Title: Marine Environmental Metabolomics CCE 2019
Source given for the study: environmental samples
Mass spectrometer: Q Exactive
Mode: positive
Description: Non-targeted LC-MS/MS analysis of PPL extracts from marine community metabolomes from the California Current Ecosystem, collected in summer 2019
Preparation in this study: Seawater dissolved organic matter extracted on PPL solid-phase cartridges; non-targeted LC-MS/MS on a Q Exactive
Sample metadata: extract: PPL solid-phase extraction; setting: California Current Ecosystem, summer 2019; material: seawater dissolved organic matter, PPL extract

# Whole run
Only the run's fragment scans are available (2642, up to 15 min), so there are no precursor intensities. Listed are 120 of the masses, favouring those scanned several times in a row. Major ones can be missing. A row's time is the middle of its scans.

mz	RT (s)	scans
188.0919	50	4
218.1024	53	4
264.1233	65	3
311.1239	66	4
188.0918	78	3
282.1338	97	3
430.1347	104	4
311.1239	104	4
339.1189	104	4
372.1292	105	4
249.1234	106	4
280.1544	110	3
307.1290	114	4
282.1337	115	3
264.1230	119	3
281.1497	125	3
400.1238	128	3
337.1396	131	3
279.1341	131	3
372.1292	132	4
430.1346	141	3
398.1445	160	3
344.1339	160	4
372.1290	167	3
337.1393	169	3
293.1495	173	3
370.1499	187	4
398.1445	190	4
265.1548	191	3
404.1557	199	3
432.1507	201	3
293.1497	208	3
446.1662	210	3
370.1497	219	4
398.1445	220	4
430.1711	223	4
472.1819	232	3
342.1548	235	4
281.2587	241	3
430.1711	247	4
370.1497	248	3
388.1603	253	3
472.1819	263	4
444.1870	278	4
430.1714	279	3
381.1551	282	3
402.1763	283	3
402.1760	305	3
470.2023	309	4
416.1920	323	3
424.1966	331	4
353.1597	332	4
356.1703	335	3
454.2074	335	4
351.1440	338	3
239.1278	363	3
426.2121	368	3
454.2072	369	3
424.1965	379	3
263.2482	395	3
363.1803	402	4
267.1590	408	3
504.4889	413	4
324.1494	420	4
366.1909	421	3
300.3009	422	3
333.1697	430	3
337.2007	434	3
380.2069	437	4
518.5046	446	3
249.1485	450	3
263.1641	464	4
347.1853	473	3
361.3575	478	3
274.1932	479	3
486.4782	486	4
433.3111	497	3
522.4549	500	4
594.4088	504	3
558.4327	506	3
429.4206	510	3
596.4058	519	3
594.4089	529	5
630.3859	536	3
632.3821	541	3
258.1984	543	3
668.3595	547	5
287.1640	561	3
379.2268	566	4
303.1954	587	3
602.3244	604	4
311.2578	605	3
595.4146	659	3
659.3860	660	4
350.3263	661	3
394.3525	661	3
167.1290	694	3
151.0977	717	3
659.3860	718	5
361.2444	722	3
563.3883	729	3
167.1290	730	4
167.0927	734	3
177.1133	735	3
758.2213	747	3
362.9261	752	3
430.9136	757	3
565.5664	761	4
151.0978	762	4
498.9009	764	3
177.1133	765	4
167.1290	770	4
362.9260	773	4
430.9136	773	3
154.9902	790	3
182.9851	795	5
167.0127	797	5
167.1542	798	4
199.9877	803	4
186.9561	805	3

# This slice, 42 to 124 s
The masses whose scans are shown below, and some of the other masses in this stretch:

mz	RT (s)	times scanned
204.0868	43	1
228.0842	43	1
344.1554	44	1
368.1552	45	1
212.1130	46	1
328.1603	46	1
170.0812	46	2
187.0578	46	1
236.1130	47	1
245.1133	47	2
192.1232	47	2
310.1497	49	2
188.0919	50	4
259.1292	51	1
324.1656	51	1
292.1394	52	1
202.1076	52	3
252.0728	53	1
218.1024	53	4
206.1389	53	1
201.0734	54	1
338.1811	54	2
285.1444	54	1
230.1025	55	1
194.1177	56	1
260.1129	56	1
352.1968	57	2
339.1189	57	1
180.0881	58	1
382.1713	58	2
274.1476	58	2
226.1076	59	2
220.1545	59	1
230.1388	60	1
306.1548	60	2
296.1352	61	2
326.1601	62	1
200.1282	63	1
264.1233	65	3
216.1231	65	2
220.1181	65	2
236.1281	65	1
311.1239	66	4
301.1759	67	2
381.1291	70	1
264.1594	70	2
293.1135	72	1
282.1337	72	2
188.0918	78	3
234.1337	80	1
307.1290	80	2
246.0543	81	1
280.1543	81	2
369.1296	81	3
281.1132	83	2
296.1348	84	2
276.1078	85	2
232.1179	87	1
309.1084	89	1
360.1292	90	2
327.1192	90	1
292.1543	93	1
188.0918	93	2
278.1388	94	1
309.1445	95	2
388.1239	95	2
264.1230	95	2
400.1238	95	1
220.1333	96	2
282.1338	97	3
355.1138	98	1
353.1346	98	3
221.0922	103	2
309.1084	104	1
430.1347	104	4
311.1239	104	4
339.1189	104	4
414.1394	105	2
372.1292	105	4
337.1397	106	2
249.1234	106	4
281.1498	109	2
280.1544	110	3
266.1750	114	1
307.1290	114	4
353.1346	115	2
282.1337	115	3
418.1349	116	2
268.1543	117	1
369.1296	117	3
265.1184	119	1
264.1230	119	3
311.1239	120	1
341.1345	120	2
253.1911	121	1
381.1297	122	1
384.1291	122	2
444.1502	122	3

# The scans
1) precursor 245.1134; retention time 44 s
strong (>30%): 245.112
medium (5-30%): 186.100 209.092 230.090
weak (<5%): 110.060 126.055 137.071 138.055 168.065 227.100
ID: Mass differences fit 2 H2O to 209.092. Small ions: 138.055 C7H8NO2+, 126.055 C6H8NO2+, 110.060 C6H8NO+. Formula: undetermined. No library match.

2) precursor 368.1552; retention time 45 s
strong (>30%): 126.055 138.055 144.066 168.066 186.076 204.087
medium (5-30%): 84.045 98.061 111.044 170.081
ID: Tentatively CC(=O)NC1C(OC2OC(C)C(O)C(O)C2O)OC(CO)C(O)C1O or a related isomer (C14H25NO10, [M+H]+).
Peak formulas, by exact mass: 204.087 C8H14NO5+; 186.076 C8H12NO4+; 170.081 C8H12NO3+; 168.066 C8H10NO3+; 144.066 C6H10NO3+; 138.055 C7H8NO2+; 126.055 C6H8NO2+; 111.044 C6H7O2+; 98.061 C5H8NO+; 84.045 C4H6NO+

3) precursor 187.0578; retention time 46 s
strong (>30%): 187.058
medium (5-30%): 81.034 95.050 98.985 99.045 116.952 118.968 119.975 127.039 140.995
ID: Formula: undetermined. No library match.

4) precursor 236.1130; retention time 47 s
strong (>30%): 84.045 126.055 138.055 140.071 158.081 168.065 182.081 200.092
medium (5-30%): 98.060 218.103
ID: [M+H]+ of C9H17NO6; probably Methyl 2-acetamido-2-deoxy-glucopyranoside, COC1OC(CO)C(O)C(O)C1NC(C)=O or a near isomer. Class: Organooxygen compounds.
Peak formulas, by exact mass: 218.103 C9H16NO5+ (H2O lost); 200.092 C9H14NO4+ (2 H2O lost); 182.081 C9H12NO3+ (3 H2O lost); 168.065 C8H10NO3+; 158.081 C7H12NO3+ (C2H6O3 lost); 140.071 C7H10NO2+; 138.055 C7H8NO2+; 126.055 C6H8NO2+; 98.060 C5H8NO+; 84.045 C4H6NO+

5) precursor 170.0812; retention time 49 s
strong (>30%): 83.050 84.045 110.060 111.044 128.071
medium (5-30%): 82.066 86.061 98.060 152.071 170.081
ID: Ion formula C8H12NO3+; adduct and structure open.
Peak formulas, by exact mass: 170.081 precursor; 152.071 C8H10NO2+ (H2O lost); 128.071 C6H10NO2+ (C2H2O lost); 111.044 C6H7O2+ (C2H5NO lost); 110.060 C6H8NO+ (C2H4O2 lost); 98.060 C5H8NO+ (C3H4O2 lost); 86.061 C4H8NO+ (C4H4O2 lost); 84.045 C4H6NO+ (C4H6O2 lost); 83.050 C5H7O+ (C3H5NO2 lost); 82.066 C5H8N+ (C3H4O3 lost)

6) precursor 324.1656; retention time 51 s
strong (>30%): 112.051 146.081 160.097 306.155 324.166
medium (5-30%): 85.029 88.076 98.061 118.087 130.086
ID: Ion C13H26NO8+, likely [M+H]+ of C13H25NO8; structure open.
Peak formulas, by exact mass: 324.166 precursor; 306.155 C13H24NO7+ (H2O lost); 160.097 C7H14NO3+; 146.081 C6H12NO3+; 130.086 C6H12NO2+; 118.087 C5H12NO2+; 98.061 C5H8NO+; 88.076 C4H10NO+; 85.029 C4H5O2+

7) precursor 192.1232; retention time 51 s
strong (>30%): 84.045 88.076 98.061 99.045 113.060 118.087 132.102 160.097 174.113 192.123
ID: Ion C8H18NO4+, likely [M+H]+ of C8H17NO4; structure open.
Peak formulas, by exact mass: 192.123 precursor; 174.113 C8H16NO3+ (H2O lost); 160.097 C7H14NO3+ (CH4O lost); 132.102 C6H14NO2+ (C2H4O2 lost); 118.087 C5H12NO2+ (C3H6O2 lost); 113.060 C6H9O2+; 99.045 C5H7O2+; 98.061 C5H8NO+; 88.076 C4H10NO+; 84.045 C4H6NO+

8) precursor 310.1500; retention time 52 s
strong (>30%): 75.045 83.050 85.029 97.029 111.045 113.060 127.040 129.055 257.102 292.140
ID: Ion formula C12H24NO8+; adduct and structure open.
Peak formulas, by exact mass: 292.140 C12H22NO7+ (H2O lost); 257.102 C12H17O6+ (2 H2O + NH3 lost); 129.055 C6H9O3+; 127.040 C6H7O3+; 113.060 C6H9O2+; 111.045 C6H7O2+; 97.029 C5H5O2+; 85.029 C4H5O2+; 83.050 C5H7O+; 75.045 C3H7O2+

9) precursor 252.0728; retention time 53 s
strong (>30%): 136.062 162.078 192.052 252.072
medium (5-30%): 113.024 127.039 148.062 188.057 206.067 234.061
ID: Tentatively 2-(9H-purin-6-ylamino)butanedioic acid, O=C(O)CC(Nc1ncnc2[nH]cnc12)C(=O)O (C9H9N5O4, [M+H]+). Class: Carboxylic acids and derivatives.
Candidates for C9H9N5O4 [M+H]+, with the chance of each: 2-(9H-purin-6-ylamino)butanedioic acid, O=C(O)CC(Nc1ncnc2[nH]cnc12)C(=O)O (68%); something else (32%)
Peak formulas, by exact mass: 252.072 precursor; 206.067 C8H8N5O2+ (CH2O2 lost); 192.052 C7H6N5O2+ (C2H4O2 lost); 188.057 C8H6N5O+ (CH2O2 + H2O lost); 162.078 C7H8N5+ (C2H2O4 lost); 148.062 C6H6N5+; 136.062 C5H6N5+; 127.039 C6H7O3+; 113.024 C5H5O3+

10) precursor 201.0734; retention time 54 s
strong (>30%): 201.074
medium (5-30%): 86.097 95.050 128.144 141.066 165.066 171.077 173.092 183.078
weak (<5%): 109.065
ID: Small ions: 171.077 C7H11N2O3+, 141.066 C6H9N2O2+. Formula: undetermined. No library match.

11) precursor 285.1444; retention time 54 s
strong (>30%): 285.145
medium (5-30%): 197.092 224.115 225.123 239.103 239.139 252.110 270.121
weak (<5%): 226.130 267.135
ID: [M+H]+ of C13H20N2O5, probably Palythene, CC=CNC1=C(OC)C(=NCC(=O)O)CC(O)(CO)C1. Class: Carboxylic acids and derivatives.
Candidates for C13H20N2O5 [M+H]+, with the chance of each: Palythene, CC=CNC1=C(OC)C(=NCC(=O)O)CC(O)(CO)C1 (74%); something else (26%)
Peak formulas, by exact mass: 285.145 precursor; 270.121 C12H18N2O5+•; 267.135 C13H19N2O4+ (H2O lost); 252.110 C12H16N2O4+•; 239.139 C12H19N2O3+ (CH2O2 lost); 239.103 C11H15N2O4+ (C2H6O lost); 225.123 C11H17N2O3+ (C2H4O2 lost); 224.115 C11H16N2O3+•; 197.092 C9H13N2O3+ (C4H8O2 lost)

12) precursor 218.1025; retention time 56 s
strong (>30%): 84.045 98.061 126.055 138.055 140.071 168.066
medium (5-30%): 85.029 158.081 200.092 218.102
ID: Ion formula C9H16NO5+; adduct and structure open.
Peak formulas, by exact mass: 218.102 precursor; 200.092 C9H14NO4+ (H2O lost); 168.066 C8H10NO3+; 158.081 C7H12NO3+ (C2H4O2 lost); 140.071 C7H10NO2+ (C2H6O3 lost); 138.055 C7H8NO2+; 126.055 C6H8NO2+ (C3H8O3 lost); 98.061 C5H8NO+; 85.029 C4H5O2+; 84.045 C4H6NO+

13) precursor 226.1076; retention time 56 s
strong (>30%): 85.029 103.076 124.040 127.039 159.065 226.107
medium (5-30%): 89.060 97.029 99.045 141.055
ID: Formula only (level 4): C11H15NO4, [M+H]+.
Peak formulas, by exact mass: 226.107 precursor; 159.065 C7H11O4+ (C4H5N lost); 141.055 C7H9O3+ (C4H7NO lost); 127.039 C6H7O3+ (C5H9NO lost); 124.040 C6H6NO2+; 103.076 C5H11O2+; 99.045 C5H7O2+; 97.029 C5H5O2+; 89.060 C4H9O2+; 85.029 C4H5O2+

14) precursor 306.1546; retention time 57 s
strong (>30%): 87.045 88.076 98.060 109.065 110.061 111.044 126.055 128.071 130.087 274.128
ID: Ion formula probably C13H24NO7+.
Candidates for C13H23NO7 [M+H]+, with the chance of each: CC(=O)NC1C(OCCCCC=O)OC(CO)C(O)C1O (18%); COCC1OC(OC)C(NC(C)=O)C(OC(C)=O)C1OC (8%); CC(=O)NC1C(OCCCC2CO2)OC(CO)C(O)C1O (7%); CCCCC(=O)OC1C(O)C(CO)OC(O)C1NC(C)=O (5%); something else (62%)
Peak formulas, by exact mass: 130.087 C6H12NO2+; 128.071 C6H10NO2+; 126.055 C6H8NO2+; 111.044 C6H7O2+; 110.061 C6H8NO+; 109.065 C7H9O+; 98.060 C5H8NO+; 88.076 C4H10NO+; 87.045 C4H7O2+

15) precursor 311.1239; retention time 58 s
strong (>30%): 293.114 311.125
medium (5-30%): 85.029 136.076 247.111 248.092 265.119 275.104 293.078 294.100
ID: Ion C14H19N2O6+, likely [M+H]+ of C14H18N2O6; structure open. Class: Carboxylic acids and derivatives.
Peak formulas, by exact mass: 311.125 precursor; 293.114 C14H17N2O5+ (H2O lost); 275.104 C14H15N2O4+ (2 H2O lost); 265.119 C13H17N2O4+ (CH2O2 lost); 248.092 C13H14NO4+ (CH5NO2 lost); 136.076 C8H10NO+; 85.029 C4H5O2+

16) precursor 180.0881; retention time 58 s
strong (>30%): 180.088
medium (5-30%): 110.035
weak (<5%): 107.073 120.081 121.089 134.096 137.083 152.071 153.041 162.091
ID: Ion C7H10N5O+, likely [M+H]+ of C7H9N5O; structure open.

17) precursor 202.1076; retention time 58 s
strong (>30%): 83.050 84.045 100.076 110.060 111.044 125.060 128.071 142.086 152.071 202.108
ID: Ion formula C9H16NO4+; adduct and structure open.
Peak formulas, by exact mass: 202.108 precursor; 152.071 C8H10NO2+; 142.086 C7H12NO2+ (C2H4O2 lost); 128.071 C6H10NO2+ (C3H6O2 lost); 125.060 C7H9O2+ (C2H7NO2 lost); 111.044 C6H7O2+ (C3H9NO2 lost); 110.060 C6H8NO+ (C3H8O3 lost); 100.076 C5H10NO+; 84.045 C4H6NO+; 83.050 C5H7O+

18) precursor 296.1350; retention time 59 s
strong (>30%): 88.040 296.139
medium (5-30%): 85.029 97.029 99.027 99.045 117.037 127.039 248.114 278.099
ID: Tentative formulas, best first: C12H26NO3S2+ 0.79. If right, neutral C12H25NO3S2, [M+H]+. Under C12H26NO3S2+: fragment formulas: 248.114 C11H22NOS2+, 127.039 C6H7O3+, 117.037 C5H9OS+, 99.045 C5H7O2+, 99.027 C5H7S+, 97.029 C5H5O2+, 88.040 C3H6NO2+, 85.029 C4H5O2+. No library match.

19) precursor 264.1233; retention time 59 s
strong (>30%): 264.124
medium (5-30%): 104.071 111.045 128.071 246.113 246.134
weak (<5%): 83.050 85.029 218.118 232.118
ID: Ion formula probably C14H18NO4+.
Peak formulas, by exact mass: 264.124 precursor; 246.113 C14H16NO3+ (H2O lost); 218.118 C13H16NO2+ (CH2O2 lost); 128.071 C6H10NO2+; 111.045 C6H7O2+; 104.071 C4H10NO2+; 85.029 C4H5O2+; 83.050 C5H7O+

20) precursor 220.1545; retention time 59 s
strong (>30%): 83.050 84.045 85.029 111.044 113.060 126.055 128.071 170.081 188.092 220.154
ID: Ion C10H22NO4+, likely [M+H]+ of C10H21NO4; structure open.
Peak formulas, by exact mass: 220.154 precursor; 113.060 C6H9O2+; 111.044 C6H7O2+; 85.029 C4H5O2+; 84.045 C4H6NO+; 83.050 C5H7O+

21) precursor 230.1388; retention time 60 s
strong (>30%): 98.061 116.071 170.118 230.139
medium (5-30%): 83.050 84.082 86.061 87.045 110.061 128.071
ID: [M+H]+ of C11H19NO4; probably O=C(O)CCCC(NC1CCCC1)C(=O)O or a near isomer.
Candidates for C11H19NO4 [M+H]+, with the chance of each: O=C(O)CCCC(NC1CCCC1)C(=O)O (49%); something else (51%)
Peak formulas, by exact mass: 230.139 precursor; 170.118 C9H16NO2+ (C2H4O2 lost); 128.071 C6H10NO2+; 116.071 C5H10NO2+; 110.061 C6H8NO+; 98.061 C5H8NO+; 87.045 C4H7O2+; 86.061 C4H8NO+; 84.082 C5H10N+; 83.050 C5H7O+

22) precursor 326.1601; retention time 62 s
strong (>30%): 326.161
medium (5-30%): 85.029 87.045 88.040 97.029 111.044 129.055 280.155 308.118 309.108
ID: Ion formula C16H24NO6+; adduct and structure open.
Peak formulas, by exact mass: 326.161 precursor; 280.155 C15H22NO4+ (CH2O2 lost); 129.055 C6H9O3+; 111.044 C6H7O2+; 97.029 C5H5O2+; 88.040 C3H6NO2+; 87.045 C4H7O2+; 85.029 C4H5O2+

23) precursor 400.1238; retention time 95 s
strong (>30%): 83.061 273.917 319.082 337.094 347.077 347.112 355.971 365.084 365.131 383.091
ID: Ion formula probably C17H22NO10+.

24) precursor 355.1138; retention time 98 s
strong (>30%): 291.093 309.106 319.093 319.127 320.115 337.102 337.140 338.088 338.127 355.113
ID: Mass differences fit NH3 to 338.088, 2 H2O to 319.093. Formula: undetermined. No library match.

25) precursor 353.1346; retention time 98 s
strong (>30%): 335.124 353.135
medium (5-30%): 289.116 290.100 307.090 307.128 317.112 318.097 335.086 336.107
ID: Ion formula probably C16H21N2O7+.
Peak formulas, by exact mass: 353.135 precursor; 335.124 C16H19N2O6+ (H2O lost); 318.097 C16H16NO6+ (H2O + NH3 lost); 289.116 C12H19NO7+•

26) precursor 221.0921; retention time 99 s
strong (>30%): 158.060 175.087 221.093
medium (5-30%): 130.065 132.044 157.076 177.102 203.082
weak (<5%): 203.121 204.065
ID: Tentatively Oxindolylalanine, NC(CC1C(=O)Nc2ccccc21)C(=O)O (C11H12N2O3, [M+H]+).
Candidates for C11H12N2O3 [M+H]+, with the chance of each: Oxindolylalanine, NC(CC1C(=O)Nc2ccccc21)C(=O)O (63%); O=C(O)C1CC2c3ccccc3NOC2N1 (4%); 2-(3-amino-2-oxo-3,4-dihydro-1H-quinolin-4-yl)acetic acid, NC1C(=O)Nc2ccccc2C1CC(=O)O (4%); O=C(O)C1CC2(O)c3ccccc3NC2N1 (3%); something else (26%)
Peak formulas, by exact mass: 221.093 precursor; 203.082 C11H11N2O2+ (H2O lost); 177.102 C10H13N2O+ (CO2 lost); 175.087 C10H11N2O+ (CH2O2 lost); 158.060 C10H8NO+ (CH5NO2 lost); 157.076 C10H9N2+ (CH2O2 + H2O lost); 132.044 C8H6NO+ (C3H7NO2 lost); 130.065 C9H8N+ (C2H5NO3 lost)

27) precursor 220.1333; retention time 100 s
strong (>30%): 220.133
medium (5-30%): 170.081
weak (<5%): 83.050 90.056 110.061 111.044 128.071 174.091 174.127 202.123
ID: Ion C13H18NO2+, likely [M+H]+ of C13H17NO2; structure open.
Peak formulas, by exact mass: 220.133 precursor; 202.123 C13H16NO+ (H2O lost); 128.071 C6H10NO2+ (C7H8 lost); 111.044 C6H7O2+; 110.061 C6H8NO+; 90.056 C3H8NO2+; 83.050 C5H7O+

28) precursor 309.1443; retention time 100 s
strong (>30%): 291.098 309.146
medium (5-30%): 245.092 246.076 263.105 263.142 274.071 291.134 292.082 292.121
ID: Ion formula probably C15H21N2O5+.

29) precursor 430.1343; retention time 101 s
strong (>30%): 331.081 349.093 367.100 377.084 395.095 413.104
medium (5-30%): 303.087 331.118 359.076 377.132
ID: Ion formula C18H24NO11+; adduct and structure open.
Peak formulas, by exact mass: 377.132 C15H23NO10+•; 349.093 C17H17O8+; 331.081 C17H15O7+; 303.087 C16H15O6+

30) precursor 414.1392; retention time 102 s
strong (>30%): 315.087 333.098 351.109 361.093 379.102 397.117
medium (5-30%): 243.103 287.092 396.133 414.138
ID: Ion C18H24NO10+, likely [M+NH4]+ of C18H20O10; structure open.
Peak formulas, by exact mass: 414.138 precursor; 379.102 C18H19O9+ (H2O + NH3 lost); 361.093 C18H17O8+ (2 H2O + NH3 lost); 351.109 C17H19O8+ (CH5NO2 lost); 333.098 C17H17O7+; 315.087 C17H15O6+; 287.092 C16H15O5+; 243.103 C15H15O3+

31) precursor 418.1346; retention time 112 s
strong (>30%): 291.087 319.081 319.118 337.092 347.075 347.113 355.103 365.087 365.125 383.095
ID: Ion formula probably C17H24NO11+.
Peak formulas, by exact mass: 365.087 C17H17O9+ (2 H2O + NH3 lost); 355.103 C16H19O9+ (CH5NO2 lost); 337.092 C16H17O8+; 319.081 C16H15O7+; 291.087 C15H15O6+

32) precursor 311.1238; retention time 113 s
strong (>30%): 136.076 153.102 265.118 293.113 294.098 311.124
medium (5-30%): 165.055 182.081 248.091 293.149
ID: Tentatively NC(=O)CCC(NC(Cc1ccc(O)cc1)C(=O)O)C(=O)O or a related isomer (C14H18N2O6, [M+H]+). Class: Carboxylic acids and derivatives.
Candidates for C14H18N2O6 [M+H]+, with the chance of each: NC(=O)CCC(NC(Cc1ccc(O)cc1)C(=O)O)C(=O)O (17%); something else (83%)
Peak formulas, by exact mass: 311.124 precursor; 294.098 C14H16NO6+ (NH3 lost); 293.113 C14H17N2O5+ (H2O lost); 182.081 C9H12NO3+; 165.055 C9H9O3+; 153.102 C8H13N2O+; 136.076 C8H10NO+

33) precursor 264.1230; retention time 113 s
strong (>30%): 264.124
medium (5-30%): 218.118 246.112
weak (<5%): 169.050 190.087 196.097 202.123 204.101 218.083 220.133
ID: Ion formula C14H18NO4+; adduct and structure open.
Peak formulas, by exact mass: 264.124 precursor; 218.118 C13H16NO2+ (CH2O2 lost); 218.083 C12H12NO3+ (C2H6O lost); 202.123 C13H16NO+ (CH2O3 lost); 196.097 C10H14NO3+ (C4H4O lost); 190.087 C11H12NO2+ (C3H6O2 lost); 169.050 C8H9O4+ (C6H9N lost)

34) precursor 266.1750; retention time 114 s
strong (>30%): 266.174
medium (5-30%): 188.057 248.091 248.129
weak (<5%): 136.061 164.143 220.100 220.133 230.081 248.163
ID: Mass differences fit C2H6O to 220.133. Formula: undetermined. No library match.

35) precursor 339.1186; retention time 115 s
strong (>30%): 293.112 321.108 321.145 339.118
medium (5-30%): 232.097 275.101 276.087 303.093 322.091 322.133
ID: Ion C15H19N2O7+, likely [M+H]+ of C15H18N2O7; structure open.

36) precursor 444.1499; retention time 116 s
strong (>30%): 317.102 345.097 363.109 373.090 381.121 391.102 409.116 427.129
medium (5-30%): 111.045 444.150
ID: Ion C19H26NO11+, likely [M+NH4]+ of C19H22O11; structure open.
Peak formulas, by exact mass: 444.150 precursor; 391.102 C19H19O9+ (2 H2O + NH3 lost); 363.109 C18H19O8+; 345.097 C18H17O7+; 317.102 C17H17O6+; 111.045 C6H7O2+

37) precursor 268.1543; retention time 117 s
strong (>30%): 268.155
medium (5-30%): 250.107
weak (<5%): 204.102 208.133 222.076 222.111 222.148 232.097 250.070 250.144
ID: Ion formula C14H22NO4+; adduct and structure open.

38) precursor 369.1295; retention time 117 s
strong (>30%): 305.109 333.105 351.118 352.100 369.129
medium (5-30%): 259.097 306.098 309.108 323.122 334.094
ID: Ion formula C16H21N2O8+; adduct and structure open. A better scan would help confirm this.

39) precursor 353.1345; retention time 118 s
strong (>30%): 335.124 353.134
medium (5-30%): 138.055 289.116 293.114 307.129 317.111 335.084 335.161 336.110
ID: Ion formula probably C16H21N2O7+.
Peak formulas, by exact mass: 353.134 precursor; 335.124 C16H19N2O6+ (H2O lost); 293.114 C14H17N2O5+ (C2H4O2 lost); 289.116 C12H19NO7+•; 138.055 C7H8NO2+

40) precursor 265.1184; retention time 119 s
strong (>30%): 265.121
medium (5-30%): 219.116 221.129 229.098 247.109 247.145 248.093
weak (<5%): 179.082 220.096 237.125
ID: Mass differences fit NH3 to 248.093, H2O to 247.109, 2 H2O to 229.098, CO2 to 221.129. Formula: undetermined. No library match.

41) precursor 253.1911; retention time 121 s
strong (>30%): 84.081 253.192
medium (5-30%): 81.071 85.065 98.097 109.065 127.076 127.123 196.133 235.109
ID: Ion formula probably C14H25N2O2+. This ion alone may not settle the call.
Peak formulas, by exact mass: 253.192 precursor; 196.133 C11H18NO2+ (C3H7N lost); 127.123 C7H15N2+; 127.076 C7H11O2+; 109.065 C7H9O+; 98.097 C6H12N+; 85.065 C5H9O+; 84.081 C5H10N+; 81.071 C6H9+

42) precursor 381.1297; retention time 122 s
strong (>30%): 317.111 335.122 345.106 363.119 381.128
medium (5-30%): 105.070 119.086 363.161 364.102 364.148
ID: Ion formula probably C17H21N2O8+. A better scan would help confirm this.
Peak formulas, by exact mass: 381.128 precursor; 363.119 C17H19N2O7+ (H2O lost); 317.111 C13H19NO8+•; 119.086 C9H11+; 105.070 C8H9+

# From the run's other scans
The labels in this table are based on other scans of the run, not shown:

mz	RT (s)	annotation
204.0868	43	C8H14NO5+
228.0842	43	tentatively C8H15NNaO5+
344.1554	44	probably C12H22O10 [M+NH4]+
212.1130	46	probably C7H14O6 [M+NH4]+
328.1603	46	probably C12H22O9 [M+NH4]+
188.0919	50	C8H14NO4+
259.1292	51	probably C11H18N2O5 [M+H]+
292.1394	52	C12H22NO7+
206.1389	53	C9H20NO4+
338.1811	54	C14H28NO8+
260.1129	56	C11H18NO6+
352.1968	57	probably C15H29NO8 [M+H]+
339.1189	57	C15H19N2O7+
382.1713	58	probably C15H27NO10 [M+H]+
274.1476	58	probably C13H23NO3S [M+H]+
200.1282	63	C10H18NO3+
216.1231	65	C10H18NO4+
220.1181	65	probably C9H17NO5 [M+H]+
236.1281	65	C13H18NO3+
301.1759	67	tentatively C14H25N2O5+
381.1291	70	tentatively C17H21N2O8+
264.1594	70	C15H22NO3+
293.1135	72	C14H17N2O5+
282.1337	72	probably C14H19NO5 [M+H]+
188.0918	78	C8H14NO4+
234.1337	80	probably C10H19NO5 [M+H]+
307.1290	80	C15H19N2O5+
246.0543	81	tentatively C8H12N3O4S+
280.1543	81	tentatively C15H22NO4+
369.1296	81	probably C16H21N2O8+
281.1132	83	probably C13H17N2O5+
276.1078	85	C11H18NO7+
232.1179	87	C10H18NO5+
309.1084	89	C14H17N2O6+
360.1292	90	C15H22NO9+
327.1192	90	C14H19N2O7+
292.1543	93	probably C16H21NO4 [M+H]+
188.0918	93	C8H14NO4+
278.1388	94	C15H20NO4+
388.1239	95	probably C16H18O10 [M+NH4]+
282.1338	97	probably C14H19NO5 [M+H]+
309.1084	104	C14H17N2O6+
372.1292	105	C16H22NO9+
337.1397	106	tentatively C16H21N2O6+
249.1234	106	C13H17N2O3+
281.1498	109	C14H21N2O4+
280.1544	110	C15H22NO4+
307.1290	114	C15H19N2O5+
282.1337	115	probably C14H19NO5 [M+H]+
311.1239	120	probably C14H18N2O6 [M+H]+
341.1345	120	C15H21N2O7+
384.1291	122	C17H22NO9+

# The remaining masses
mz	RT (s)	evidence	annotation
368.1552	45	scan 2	tentatively CC(=O)NC1C(OC2OC(C)C(O)C(O)C2O)OC(CO)C(O)C1O or an isomer, C14H25NO10 [M+H]+
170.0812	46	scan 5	C8H12NO3+
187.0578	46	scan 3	not assigned
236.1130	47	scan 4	likely Methyl 2-acetamido-2-deoxy-glucopyranoside or an isomer, C9H17NO6 [M+H]+
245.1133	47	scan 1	not assigned
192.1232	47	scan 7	probably C8H17NO4 [M+H]+
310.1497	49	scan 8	C12H24NO8+
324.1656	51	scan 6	probably C13H25NO8 [M+H]+
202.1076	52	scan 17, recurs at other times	C9H16NO4+ (perhaps background, or a peak's tail)
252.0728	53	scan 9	tentatively 2-(9H-purin-6-ylamino)butanedioic acid, C9H9N5O4 [M+H]+
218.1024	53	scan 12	C9H16NO5+
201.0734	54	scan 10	not assigned
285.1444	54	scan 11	likely Palythene, C13H20N2O5 [M+H]+
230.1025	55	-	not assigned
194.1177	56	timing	probably [M+H-2H2O]+ of the molecule that gives 230.1388 (likely O=C(O)CCCC(NC1CCCC1)C(=O)O or an isomer)
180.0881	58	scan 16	probably C7H9N5O [M+H]+
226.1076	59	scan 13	probably C11H15NO4 [M+H]+
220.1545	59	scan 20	probably C10H21NO4 [M+H]+
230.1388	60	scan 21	likely O=C(O)CCCC(NC1CCCC1)C(=O)O or an isomer, C11H19NO4 [M+H]+
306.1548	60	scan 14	tentatively C13H24NO7+
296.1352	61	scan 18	not assigned
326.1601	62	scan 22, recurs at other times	C16H24NO6+ (perhaps background, or a peak's tail)
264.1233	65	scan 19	tentatively C14H18NO4+
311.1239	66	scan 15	probably C14H18N2O6 [M+H]+
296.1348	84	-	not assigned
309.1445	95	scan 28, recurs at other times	tentatively C15H21N2O5+ (perhaps background, or a peak's tail)
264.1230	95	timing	probably [M+H-H2O]+ of the molecule that gives 282.1338 (C14H19NO5)
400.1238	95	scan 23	tentatively C17H22NO10+
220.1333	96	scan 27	probably C13H17NO2 [M+H]+
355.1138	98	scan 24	not assigned
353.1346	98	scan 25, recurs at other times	tentatively C16H21N2O7+ (perhaps background, or a peak's tail)
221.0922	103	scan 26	tentatively Oxindolylalanine, C11H12N2O3 [M+H]+
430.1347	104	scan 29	C18H24NO11+
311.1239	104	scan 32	tentatively NC(=O)CCC(NC(Cc1ccc(O)cc1)C(=O)O)C(=O)O or an isomer, C14H18N2O6 [M+H]+
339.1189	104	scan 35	probably C15H18N2O7 [M+H]+
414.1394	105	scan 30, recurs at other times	probably C18H20O10 [M+NH4]+ (perhaps background, or a peak's tail)
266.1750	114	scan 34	not assigned
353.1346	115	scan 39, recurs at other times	tentatively C16H21N2O7+ (perhaps background, or a peak's tail)
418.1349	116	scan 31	tentatively C17H24NO11+
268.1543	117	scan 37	probably C14H22NO4+
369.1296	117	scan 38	probably C16H21N2O8+
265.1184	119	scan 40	not assigned
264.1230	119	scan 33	C14H18NO4+
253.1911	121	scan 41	tentatively C14H25N2O2+
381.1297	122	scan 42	tentatively C17H21N2O8+
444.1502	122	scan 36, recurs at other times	probably C19H22O11 [M+NH4]+ (perhaps background, or a peak's tail)

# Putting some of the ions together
- At 60 s, 2 masses probably come from one molecule, likely O=C(O)CCCC(NC1CCCC1)C(=O)O or an isomer (C11H19NO4): 230.1388 [M+H]+ and 194.1177 [M+H-2H2O]+.
- At 97 s, 2 masses probably come from one molecule, C14H19NO5: 282.1338 [M+H]+ and 264.1230 [M+H-H2O]+.